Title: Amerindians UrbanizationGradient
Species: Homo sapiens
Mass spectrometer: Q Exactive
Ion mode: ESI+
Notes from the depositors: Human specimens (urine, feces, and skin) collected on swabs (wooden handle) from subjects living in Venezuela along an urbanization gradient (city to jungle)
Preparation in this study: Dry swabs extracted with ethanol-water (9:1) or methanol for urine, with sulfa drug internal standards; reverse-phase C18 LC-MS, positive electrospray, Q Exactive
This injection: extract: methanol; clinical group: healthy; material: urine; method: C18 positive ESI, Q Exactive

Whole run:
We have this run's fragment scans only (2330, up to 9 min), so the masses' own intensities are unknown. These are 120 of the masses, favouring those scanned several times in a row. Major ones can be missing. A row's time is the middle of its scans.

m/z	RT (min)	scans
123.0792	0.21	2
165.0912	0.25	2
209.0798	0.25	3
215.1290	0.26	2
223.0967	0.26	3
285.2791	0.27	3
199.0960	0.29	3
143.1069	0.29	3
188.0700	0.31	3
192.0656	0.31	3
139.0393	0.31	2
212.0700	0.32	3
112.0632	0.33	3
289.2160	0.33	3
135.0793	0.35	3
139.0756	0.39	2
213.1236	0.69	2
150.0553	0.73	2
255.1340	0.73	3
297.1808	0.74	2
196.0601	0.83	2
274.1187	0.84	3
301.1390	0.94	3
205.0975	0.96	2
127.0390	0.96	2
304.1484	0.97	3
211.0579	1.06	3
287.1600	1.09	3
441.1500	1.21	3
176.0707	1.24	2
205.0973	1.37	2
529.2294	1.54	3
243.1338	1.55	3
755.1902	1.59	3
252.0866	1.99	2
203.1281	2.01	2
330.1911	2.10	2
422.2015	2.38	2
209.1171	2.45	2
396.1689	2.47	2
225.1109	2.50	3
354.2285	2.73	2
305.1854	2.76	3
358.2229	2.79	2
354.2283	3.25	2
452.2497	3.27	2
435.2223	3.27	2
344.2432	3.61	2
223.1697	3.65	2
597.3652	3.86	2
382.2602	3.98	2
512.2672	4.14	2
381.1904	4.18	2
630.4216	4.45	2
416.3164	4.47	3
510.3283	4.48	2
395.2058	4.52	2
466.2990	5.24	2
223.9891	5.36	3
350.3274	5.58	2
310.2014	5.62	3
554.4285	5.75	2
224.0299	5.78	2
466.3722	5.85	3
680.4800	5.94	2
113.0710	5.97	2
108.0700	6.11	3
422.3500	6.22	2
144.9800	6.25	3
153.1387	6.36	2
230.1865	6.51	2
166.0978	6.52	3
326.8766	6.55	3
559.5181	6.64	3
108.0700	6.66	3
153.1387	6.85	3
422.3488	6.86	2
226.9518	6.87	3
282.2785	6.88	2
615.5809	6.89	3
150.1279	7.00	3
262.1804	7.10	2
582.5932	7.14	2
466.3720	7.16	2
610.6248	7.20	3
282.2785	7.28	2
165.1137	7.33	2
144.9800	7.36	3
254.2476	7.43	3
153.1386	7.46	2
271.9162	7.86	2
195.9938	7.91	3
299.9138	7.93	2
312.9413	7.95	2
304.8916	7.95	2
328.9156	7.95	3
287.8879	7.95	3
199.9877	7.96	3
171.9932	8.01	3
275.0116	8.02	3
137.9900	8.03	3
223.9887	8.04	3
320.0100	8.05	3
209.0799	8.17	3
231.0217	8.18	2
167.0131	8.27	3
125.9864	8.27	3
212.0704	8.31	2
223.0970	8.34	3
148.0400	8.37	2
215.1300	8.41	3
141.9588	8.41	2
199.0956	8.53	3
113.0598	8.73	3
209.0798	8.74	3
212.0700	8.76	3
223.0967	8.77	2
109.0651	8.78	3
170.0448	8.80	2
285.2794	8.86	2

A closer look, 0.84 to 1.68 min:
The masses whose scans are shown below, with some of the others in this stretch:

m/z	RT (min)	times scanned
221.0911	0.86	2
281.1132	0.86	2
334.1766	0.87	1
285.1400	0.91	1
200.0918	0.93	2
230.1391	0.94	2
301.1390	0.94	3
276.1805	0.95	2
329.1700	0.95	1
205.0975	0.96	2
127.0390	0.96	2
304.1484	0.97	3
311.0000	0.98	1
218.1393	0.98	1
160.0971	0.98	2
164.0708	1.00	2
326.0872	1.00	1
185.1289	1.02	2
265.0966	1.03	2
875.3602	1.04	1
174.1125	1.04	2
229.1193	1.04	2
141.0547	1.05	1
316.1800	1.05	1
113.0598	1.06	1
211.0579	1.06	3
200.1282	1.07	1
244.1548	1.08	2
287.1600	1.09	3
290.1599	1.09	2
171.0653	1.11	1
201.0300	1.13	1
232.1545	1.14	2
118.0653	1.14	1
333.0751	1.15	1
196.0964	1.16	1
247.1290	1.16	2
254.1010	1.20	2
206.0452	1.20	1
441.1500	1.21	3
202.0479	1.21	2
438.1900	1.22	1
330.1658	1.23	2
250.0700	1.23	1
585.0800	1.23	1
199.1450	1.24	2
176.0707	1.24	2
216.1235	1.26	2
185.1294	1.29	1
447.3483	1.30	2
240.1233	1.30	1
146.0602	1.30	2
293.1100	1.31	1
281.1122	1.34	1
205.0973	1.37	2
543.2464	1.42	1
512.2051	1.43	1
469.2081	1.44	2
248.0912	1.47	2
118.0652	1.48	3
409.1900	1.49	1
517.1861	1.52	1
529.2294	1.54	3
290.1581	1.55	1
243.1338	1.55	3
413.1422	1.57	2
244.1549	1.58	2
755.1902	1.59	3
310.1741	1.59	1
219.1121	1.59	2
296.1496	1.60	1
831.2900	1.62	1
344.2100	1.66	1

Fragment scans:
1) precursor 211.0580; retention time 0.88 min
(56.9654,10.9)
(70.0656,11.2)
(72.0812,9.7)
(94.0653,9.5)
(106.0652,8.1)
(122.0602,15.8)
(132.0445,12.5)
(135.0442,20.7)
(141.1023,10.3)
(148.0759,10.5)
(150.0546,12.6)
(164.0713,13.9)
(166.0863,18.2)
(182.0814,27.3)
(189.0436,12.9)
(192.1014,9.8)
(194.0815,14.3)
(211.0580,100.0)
Small ions: 106.0652 C7H8N+.

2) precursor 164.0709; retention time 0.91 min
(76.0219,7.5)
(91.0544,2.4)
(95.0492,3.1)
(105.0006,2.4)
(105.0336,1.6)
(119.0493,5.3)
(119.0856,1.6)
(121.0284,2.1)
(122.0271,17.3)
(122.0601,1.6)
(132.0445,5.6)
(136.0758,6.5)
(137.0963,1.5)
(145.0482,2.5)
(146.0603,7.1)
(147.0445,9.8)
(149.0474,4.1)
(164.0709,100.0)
Composition C9H10NO2+; not identified further. (p = 0.98).
Peak assignments:
91.0544 C7H7+ (C2H3NO2 lost)
95.0492 C6H7O+ (C3H3NO lost)
105.0336 C7H5O+ (C2H5NO lost)
119.0493 C8H7O+ (CH3NO lost)
121.0284 C7H5O2+ (C2H5N lost)
122.0601 C7H8NO+ (C2H2O lost)
132.0445 C8H6NO+ (CH4O lost)
136.0758 C8H10NO+ (CO lost)
146.0603 C9H8NO+ (H2O lost)
147.0445 C9H7O2+ (NH3 lost)
149.0474 C8H7NO2+•
164.0709 C9H10NO2+ precursor

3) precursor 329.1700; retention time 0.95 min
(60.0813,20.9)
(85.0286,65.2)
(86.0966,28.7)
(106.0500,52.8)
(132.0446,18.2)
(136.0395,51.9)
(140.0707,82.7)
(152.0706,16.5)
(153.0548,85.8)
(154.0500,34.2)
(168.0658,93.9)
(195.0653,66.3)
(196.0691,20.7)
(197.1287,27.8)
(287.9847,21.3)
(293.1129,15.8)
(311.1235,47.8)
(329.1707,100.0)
Neutral losses: C5H8O4 to 197.1287. Small ions: 168.0658 C8H10NO3+, 154.0500 C7H8NO3+, 153.0548 C8H9O3+, 140.0707 C7H10NO2+, 106.0500 C3H8NO3+, 86.0966 C5H12N+, 85.0286 C4H5O2+, 60.0813 C3H10N+. Often a marker: 86.0966 (leucine or isoleucine immonium), 85.0286 (the acylcarnitine marker); isomers are possible. Ranked ion formulas (unconfirmed): C15H25N2O6+, score 0.14.

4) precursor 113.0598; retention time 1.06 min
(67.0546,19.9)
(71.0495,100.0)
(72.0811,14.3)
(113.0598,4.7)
Composition C6H9O2+; not identified further. (p = 1.00).
Peak assignments:
67.0546 C5H7+ (CH2O2 lost)
71.0495 C4H7O+ (C2H2O lost)
113.0598 C6H9O2+ precursor

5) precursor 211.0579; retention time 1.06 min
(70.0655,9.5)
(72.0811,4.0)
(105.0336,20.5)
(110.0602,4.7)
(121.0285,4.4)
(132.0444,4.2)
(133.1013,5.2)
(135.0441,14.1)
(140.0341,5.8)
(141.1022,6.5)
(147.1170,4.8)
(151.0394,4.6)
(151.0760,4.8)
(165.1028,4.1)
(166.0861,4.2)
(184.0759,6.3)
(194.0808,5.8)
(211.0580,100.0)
Small ions: 140.0341 C6H6NO3+.

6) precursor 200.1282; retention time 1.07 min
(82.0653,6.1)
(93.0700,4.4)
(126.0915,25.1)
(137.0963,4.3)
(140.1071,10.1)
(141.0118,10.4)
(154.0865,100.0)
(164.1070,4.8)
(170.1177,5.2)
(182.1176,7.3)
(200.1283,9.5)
C10H18NO3+; most likely C10H17NO3 as [M+H]+. No structure assigned. (p = 0.86).
Peak assignments:
82.0653 C5H8N+
93.0700 C7H9+
126.0915 C7H12NO+ (C3H6O2 lost)
137.0963 C9H13O+ (CH5NO2 lost)
140.1071 C8H14NO+ (C2H4O2 lost)
154.0865 C8H12NO2+ (C2H6O lost)
164.1070 C10H14NO+ (2 H2O lost)
170.1177 C9H16NO2+ (CH2O lost)
182.1176 C10H16NO2+ (H2O lost)
200.1283 C10H18NO3+ precursor

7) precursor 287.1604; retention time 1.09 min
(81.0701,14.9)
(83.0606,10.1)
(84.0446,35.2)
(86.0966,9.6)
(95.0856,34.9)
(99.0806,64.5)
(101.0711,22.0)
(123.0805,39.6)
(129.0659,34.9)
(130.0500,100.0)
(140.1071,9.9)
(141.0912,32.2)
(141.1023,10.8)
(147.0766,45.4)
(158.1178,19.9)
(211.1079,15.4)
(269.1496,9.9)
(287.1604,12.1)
C13H23N2O5+; most likely C13H22N2O5 as [M+H]+. No structure assigned. (p = 0.81). Class: Carboxylic acids and derivatives.
Peak assignments:
81.0701 C6H9+
83.0606 C4H7N2+
84.0446 C4H6NO+
86.0966 C5H12N+
95.0856 C7H11+
99.0806 C6H11O+
101.0711 C4H9N2O+
123.0805 C8H11O+
129.0659 C5H9N2O2+
130.0500 C5H8NO3+
140.1071 C8H14NO+
141.0912 C8H13O2+
141.1023 C7H13N2O+
147.0766 C5H11N2O3+
158.1178 C8H16NO2+
211.1079 C10H15N2O3+ (C3H8O2 lost)
269.1496 C13H21N2O4+ (H2O lost)
287.1604 C13H23N2O5+ precursor

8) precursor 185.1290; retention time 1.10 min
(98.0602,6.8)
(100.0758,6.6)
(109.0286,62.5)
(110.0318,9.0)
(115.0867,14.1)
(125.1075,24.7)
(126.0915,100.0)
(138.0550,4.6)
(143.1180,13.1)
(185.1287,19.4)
Tentatively N-[3-(2-oxopyrrolidin-1-yl)propyl]acetamide, CC(=O)NCCCN1CCCC1=O (C9H16N2O2, [M+H]+). (p = 0.52).
Ranked candidates for C9H16N2O2 [M+H]+:
52% N-[3-(2-oxopyrrolidin-1-yl)propyl]acetamide, CC(=O)NCCCN1CCCC1=O
48% none of these
Peak assignments:
98.0602 C5H8NO+ (C4H9NO lost)
100.0758 C5H10NO+ (C4H7NO lost)
115.0867 C5H11N2O+ (C4H6O lost)
125.1075 C7H13N2+ (C2H4O2 lost)
126.0915 C7H12NO+ (C2H5NO lost)
143.1180 C7H15N2O+ (C2H2O lost)
185.1287 C9H17N2O2+ precursor

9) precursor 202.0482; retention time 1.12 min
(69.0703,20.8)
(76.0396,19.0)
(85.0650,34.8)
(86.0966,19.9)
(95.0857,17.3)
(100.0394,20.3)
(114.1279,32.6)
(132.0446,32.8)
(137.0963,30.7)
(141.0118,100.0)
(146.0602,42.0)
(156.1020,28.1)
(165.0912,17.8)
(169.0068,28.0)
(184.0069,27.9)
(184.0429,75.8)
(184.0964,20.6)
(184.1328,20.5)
Best ion formula, uncertain: C9H9NNaO3+. Another ion of the same compound would help confirm this. Much of the strong signal is not assigned to this ion.

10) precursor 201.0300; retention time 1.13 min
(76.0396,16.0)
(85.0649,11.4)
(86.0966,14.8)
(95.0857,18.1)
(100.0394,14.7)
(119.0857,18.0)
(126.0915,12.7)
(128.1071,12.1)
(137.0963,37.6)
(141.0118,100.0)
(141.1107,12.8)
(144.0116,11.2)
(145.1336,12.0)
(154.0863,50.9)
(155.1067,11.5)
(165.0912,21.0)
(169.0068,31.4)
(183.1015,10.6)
Small ions: 85.0649 C5H9O+.

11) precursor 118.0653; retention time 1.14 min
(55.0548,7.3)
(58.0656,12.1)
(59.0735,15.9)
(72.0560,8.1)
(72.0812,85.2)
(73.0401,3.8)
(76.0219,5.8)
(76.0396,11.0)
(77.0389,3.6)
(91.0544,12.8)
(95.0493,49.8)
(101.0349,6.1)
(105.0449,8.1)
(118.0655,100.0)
Best ion formula, uncertain: C8H8N+.

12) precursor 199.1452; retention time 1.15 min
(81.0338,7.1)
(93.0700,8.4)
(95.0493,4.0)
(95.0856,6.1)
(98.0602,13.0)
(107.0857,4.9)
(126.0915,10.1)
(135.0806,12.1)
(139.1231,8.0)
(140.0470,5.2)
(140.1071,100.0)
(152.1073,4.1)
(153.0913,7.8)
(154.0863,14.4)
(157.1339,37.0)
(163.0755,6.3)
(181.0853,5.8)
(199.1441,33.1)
C10H19N2O2+; most likely C10H18N2O2 as [M+H]+. No structure assigned. (p = 0.84).
Peak assignments:
81.0338 C5H5O+
93.0700 C7H9+
95.0493 C6H7O+
95.0856 C7H11+
98.0602 C5H8NO+
107.0857 C8H11+ (C2H8N2O2 lost)
126.0915 C7H12NO+ (C3H7NO lost)
135.0806 C9H11O+
139.1231 C8H15N2+ (C2H4O2 lost)
140.1071 C8H14NO+ (C2H5NO lost)
152.1073 C9H14NO+ (CH5NO lost)
153.0913 C9H13O2+ (CH6N2 lost)
154.0863 C8H12NO2+ (C2H7N lost)
157.1339 C8H17N2O+ (C2H2O lost)
199.1441 C10H19N2O2+ precursor

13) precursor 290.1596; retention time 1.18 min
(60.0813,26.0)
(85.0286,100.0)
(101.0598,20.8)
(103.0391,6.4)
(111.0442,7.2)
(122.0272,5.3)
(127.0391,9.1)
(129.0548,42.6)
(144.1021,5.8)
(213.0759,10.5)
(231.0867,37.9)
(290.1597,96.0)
A weak lead: CAR 6:1;O2, C13H23NO6, [M+H]+. (p = 0.75).
Peak assignments:
60.0813 C3H10N+
85.0286 C4H5O2+
101.0598 C5H9O2+
103.0391 C4H7O3+
111.0442 C6H7O2+
127.0391 C6H7O3+
129.0548 C6H9O3+
144.1021 C7H14NO2+
213.0759 C10H13O5+
231.0867 C10H15O6+ (C3H9N lost)
290.1597 C13H24NO6+ precursor

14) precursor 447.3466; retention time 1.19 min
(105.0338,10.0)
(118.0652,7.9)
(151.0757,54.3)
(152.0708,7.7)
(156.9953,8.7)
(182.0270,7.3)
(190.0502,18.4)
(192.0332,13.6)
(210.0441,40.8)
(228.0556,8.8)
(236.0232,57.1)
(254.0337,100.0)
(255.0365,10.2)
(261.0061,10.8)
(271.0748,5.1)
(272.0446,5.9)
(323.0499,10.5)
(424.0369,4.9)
Best ion formula, uncertain: C28H47O4+. A better scan would help confirm this. Much of the strong signal is not assigned to this ion.

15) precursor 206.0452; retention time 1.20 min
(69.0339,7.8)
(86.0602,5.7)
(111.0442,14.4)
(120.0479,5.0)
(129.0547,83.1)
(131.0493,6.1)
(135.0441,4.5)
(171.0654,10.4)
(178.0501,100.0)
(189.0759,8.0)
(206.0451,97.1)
Composition C10H8NO4+; not identified further. A better scan would help confirm this.

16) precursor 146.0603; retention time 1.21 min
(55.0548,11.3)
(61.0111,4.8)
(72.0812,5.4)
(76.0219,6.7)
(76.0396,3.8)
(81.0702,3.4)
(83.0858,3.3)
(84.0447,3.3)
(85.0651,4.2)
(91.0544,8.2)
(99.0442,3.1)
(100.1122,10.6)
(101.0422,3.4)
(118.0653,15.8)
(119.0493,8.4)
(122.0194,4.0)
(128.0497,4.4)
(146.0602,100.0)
Composition C9H8NO+; not identified further.

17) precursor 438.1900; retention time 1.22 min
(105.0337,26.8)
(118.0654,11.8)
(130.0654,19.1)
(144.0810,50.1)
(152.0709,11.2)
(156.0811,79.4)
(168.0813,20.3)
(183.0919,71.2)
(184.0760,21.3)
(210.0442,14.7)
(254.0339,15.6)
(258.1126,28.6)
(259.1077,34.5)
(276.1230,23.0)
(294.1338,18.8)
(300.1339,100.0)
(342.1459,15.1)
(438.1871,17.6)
C20H28N3O8+; most likely C20H27N3O8 as [M+H]+. No structure assigned. (p = 0.91).
Peak assignments:
105.0337 C7H5O+
118.0654 C8H8N+
130.0654 C9H8N+
144.0810 C10H10N+
152.0709 C8H10NO2+
156.0811 C11H10N+
168.0813 C12H10N+
183.0919 C12H11N2+
184.0760 C12H10NO+
258.1126 C15H16NO3+
259.1077 C14H15N2O3+
276.1230 C15H18NO4+
294.1338 C15H20NO5+
300.1339 C16H18N3O3+
342.1459 C18H20N3O4+
438.1871 C20H28N3O8+ precursor

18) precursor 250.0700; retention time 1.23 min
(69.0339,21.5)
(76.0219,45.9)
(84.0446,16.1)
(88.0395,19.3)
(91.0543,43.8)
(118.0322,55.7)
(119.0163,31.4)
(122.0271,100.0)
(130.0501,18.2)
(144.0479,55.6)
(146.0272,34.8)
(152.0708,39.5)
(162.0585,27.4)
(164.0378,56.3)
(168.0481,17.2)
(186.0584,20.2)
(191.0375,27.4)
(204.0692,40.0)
Small ions: 152.0708 C8H10NO2+, 130.0501 C5H8NO3+, 91.0543 C7H7+, 88.0395 C3H6NO2+, 84.0446 C4H6NO+, 69.0339 C4H5O+. Often a marker: 91.0543 (benzyl or tropylium), 84.0446 (glutamate or glutamine fragment); isomers are possible.

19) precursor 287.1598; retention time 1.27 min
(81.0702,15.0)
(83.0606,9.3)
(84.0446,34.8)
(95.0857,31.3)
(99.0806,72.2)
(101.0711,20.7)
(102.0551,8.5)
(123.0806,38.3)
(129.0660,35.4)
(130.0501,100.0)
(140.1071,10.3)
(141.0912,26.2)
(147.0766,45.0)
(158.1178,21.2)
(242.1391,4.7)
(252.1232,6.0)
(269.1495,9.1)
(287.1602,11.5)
C13H23N2O5+; most likely C13H22N2O5 as [M+H]+. No structure assigned. (p = 0.82).
Peak assignments:
81.0702 C6H9+
83.0606 C4H7N2+
84.0446 C4H6NO+
95.0857 C7H11+
99.0806 C6H11O+
101.0711 C4H9N2O+
102.0551 C4H8NO2+
123.0806 C8H11O+
129.0660 C5H9N2O2+
130.0501 C5H8NO3+
140.1071 C8H14NO+
141.0912 C8H13O2+
147.0766 C5H11N2O3+
158.1178 C8H16NO2+
242.1391 C12H20NO4+ (CH3NO lost)
252.1232 C13H18NO4+ (H2O + NH3 lost)
269.1495 C13H21N2O4+ (H2O lost)
287.1602 C13H23N2O5+ precursor

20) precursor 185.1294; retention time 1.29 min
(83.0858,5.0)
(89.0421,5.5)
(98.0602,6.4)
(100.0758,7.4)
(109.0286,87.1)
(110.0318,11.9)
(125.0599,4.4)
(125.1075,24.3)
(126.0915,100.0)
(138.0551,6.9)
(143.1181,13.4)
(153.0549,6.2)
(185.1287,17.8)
Tentatively N-[3-(2-oxopyrrolidin-1-yl)propyl]acetamide, CC(=O)NCCCN1CCCC1=O (C9H16N2O2, [M+H]+). (p = 0.53).
Ranked candidates for C9H16N2O2 [M+H]+:
53% N-[3-(2-oxopyrrolidin-1-yl)propyl]acetamide, CC(=O)NCCCN1CCCC1=O
47% none of these
Peak assignments:
83.0858 C6H11+
98.0602 C5H8NO+ (C4H9NO lost)
100.0758 C5H10NO+ (C4H7NO lost)
125.0599 C7H9O2+ (C2H8N2 lost)
125.1075 C7H13N2+ (C2H4O2 lost)
126.0915 C7H12NO+ (C2H5NO lost)
143.1181 C7H15N2O+ (C2H2O lost)
185.1287 C9H17N2O2+ precursor

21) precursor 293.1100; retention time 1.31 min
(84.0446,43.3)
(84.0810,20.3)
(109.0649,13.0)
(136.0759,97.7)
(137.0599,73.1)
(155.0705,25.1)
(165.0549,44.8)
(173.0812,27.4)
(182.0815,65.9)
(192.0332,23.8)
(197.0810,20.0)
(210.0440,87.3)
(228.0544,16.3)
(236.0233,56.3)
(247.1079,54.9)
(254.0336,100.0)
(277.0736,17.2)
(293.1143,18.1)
Small ions: 155.0705 C8H11O3+, 136.0759 C8H10NO+, 109.0649 C7H9O+, 84.0810 C5H10N+, 84.0446 C4H6NO+. Often a marker: 136.0759 (tyrosine immonium), 84.0810 (lysine or pipecolate immonium), 84.0446 (glutamate or glutamine fragment); isomers are possible.

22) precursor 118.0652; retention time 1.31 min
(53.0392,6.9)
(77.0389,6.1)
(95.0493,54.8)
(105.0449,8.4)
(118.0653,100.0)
Best ion formula, uncertain: C8H8N+.

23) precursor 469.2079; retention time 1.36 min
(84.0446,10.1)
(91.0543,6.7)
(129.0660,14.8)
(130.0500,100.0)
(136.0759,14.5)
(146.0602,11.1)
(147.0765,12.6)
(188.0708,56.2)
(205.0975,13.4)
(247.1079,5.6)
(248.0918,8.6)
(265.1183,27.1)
Best ion formula, uncertain: C24H29N4O6+. (p = 0.76).
Peak assignments:
84.0446 C4H6NO+
91.0543 C7H7+
129.0660 C5H9N2O2+
130.0500 C5H8NO3+
136.0759 C8H10NO+
146.0602 C9H8NO+
147.0765 C5H11N2O3+
188.0708 C11H10NO2+
205.0975 C11H13N2O2+
247.1079 C13H15N2O3+
248.0918 C13H14NO4+
265.1183 C13H17N2O4+

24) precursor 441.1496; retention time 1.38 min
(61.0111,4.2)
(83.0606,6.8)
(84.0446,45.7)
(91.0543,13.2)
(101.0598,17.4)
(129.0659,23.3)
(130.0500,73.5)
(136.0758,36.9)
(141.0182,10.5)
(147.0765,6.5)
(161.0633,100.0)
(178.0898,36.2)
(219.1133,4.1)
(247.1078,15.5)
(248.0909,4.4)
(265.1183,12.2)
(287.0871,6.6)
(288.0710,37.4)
C19H25N2O10+; most likely C19H24N2O10 as [M+H]+. No structure assigned. (p = 0.94).
Ranked candidates for C19H24N2O10 [M+H]+:
13% NC(=O)CCC(NC(=O)Cc1ccccc1)C(=O)OC1OC(C(=O)O)C(O)C(O)C1O (in silico)
87% none of these
Peak assignments:
83.0606 C4H7N2+
84.0446 C4H6NO+
91.0543 C7H7+
101.0598 C5H9O2+
129.0659 C5H9N2O2+
130.0500 C5H8NO3+
136.0758 C8H10NO+
141.0182 C6H5O4+
147.0765 C5H11N2O3+
219.1133 C12H15N2O2+
247.1078 C13H15N2O3+
265.1183 C13H17N2O4+
287.0871 C11H15N2O7+
288.0710 C11H14NO8+

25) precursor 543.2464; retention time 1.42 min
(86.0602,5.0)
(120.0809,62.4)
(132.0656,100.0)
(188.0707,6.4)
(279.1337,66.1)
Small ions: 132.0656 C5H10NO3+, 120.0809 C8H10N+, 86.0602 C4H8NO+. Often a marker: 120.0809 (phenylalanine immonium); isomers are possible.

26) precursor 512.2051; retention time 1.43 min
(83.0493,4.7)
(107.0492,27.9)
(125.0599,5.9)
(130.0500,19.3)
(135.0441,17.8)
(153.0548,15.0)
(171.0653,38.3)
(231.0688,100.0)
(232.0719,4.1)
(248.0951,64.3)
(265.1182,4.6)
Small ions: 153.0548 C8H9O3+, 130.0500 C5H8NO3+, 125.0599 C7H9O2+, 107.0492 C7H7O+.

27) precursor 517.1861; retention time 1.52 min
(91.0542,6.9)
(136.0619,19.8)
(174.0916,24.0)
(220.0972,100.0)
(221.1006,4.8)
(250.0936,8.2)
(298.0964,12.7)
Small ions: 136.0619 C5H6N5+, 91.0542 C7H7+. Often a marker: 136.0619 (protonated adenine); isomers are possible.

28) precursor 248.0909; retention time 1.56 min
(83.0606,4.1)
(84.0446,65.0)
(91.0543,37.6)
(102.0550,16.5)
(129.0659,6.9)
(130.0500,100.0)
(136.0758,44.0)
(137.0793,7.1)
Tentatively N-Phenylacetylglutamic acid, O=C(O)CCC(NC(=O)Cc1ccccc1)C(=O)O or a related isomer (C13H15NO5, [M+H-H2O]+). (p = 0.63).
Ranked candidates for C13H15NO5 [M+H-H2O]+:
45% N-Phenylacetylglutamic acid, O=C(O)CCC(NC(=O)Cc1ccccc1)C(=O)O
55% none of these
Peak assignments:
84.0446 C4H6NO+
91.0543 C7H7+
102.0550 C4H8NO2+
130.0500 C5H8NO3+
136.0758 C8H10NO+

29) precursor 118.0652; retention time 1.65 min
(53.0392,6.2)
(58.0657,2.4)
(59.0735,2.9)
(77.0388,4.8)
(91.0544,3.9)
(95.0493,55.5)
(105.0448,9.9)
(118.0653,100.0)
Best ion formula, uncertain: C8H8N+.

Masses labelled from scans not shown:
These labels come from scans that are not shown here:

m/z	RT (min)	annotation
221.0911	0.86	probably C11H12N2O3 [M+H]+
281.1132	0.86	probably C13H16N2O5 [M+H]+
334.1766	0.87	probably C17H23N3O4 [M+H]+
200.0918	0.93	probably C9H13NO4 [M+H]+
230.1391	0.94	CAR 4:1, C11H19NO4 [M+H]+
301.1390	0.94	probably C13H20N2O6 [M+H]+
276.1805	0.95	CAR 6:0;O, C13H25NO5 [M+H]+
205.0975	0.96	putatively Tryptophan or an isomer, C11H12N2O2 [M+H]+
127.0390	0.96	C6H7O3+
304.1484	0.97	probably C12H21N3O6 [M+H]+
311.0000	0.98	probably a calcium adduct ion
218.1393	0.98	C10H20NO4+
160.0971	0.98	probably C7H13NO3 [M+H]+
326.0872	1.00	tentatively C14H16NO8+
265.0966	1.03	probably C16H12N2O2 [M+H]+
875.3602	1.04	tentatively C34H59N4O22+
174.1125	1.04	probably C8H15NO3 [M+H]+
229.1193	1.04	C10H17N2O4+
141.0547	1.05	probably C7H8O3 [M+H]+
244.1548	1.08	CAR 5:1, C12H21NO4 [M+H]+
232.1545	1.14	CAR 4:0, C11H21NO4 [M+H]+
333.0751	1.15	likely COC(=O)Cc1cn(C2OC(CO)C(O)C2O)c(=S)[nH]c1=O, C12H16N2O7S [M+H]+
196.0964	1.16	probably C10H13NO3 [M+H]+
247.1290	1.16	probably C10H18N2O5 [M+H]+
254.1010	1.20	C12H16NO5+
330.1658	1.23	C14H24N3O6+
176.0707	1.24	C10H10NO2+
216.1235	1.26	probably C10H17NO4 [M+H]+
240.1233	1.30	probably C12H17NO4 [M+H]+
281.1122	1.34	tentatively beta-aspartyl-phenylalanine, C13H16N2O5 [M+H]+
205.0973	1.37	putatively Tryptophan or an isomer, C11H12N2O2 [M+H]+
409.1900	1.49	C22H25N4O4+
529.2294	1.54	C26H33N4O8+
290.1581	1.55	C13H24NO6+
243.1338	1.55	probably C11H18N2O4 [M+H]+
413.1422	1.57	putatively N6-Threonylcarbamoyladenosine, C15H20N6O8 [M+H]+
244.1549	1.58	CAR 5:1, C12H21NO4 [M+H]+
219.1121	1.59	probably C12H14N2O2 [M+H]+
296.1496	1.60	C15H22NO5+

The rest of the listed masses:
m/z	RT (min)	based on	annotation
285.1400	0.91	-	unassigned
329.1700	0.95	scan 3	unassigned
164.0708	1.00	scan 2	C9H10NO2+
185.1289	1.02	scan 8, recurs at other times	tentatively N-[3-(2-oxopyrrolidin-1-yl)propyl]acetamide, C9H16N2O2 [M+H]+ (perhaps background, or a peak's tail)
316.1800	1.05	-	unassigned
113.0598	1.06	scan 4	C6H9O2+
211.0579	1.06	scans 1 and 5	unassigned
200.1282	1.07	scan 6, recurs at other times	probably C10H17NO3 [M+H]+ (perhaps background, or a peak's tail)
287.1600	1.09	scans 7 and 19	probably C13H22N2O5 [M+H]+
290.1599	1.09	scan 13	tentatively CAR 6:1;O2, C13H23NO6 [M+H]+
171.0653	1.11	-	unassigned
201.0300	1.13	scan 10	unassigned
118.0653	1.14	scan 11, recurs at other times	tentatively C8H8N+ (perhaps background, or a peak's tail)
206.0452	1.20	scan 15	probably C10H8NO4+
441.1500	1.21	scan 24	probably C19H24N2O10 [M+H]+
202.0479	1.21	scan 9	tentatively C9H9NNaO3+ (the spectrum may be mixed)
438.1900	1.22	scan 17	probably C20H27N3O8 [M+H]+
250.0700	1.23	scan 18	unassigned
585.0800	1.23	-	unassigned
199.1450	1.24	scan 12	probably C10H18N2O2 [M+H]+
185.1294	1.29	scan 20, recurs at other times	tentatively N-[3-(2-oxopyrrolidin-1-yl)propyl]acetamide, C9H16N2O2 [M+H]+ (perhaps background, or a peak's tail)
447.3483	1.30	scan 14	tentatively C28H47O4+ (the spectrum may be mixed)
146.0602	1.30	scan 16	probably C9H8NO+
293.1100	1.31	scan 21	unassigned
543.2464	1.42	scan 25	unassigned
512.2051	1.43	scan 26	unassigned
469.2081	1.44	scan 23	tentatively C24H29N4O6+
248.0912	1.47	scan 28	tentatively N-Phenylacetylglutamic acid or an isomer, C13H15NO5 [M+H-H2O]+
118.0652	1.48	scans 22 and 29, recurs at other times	tentatively C8H8N+ (perhaps background, or a peak's tail)
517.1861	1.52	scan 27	unassigned
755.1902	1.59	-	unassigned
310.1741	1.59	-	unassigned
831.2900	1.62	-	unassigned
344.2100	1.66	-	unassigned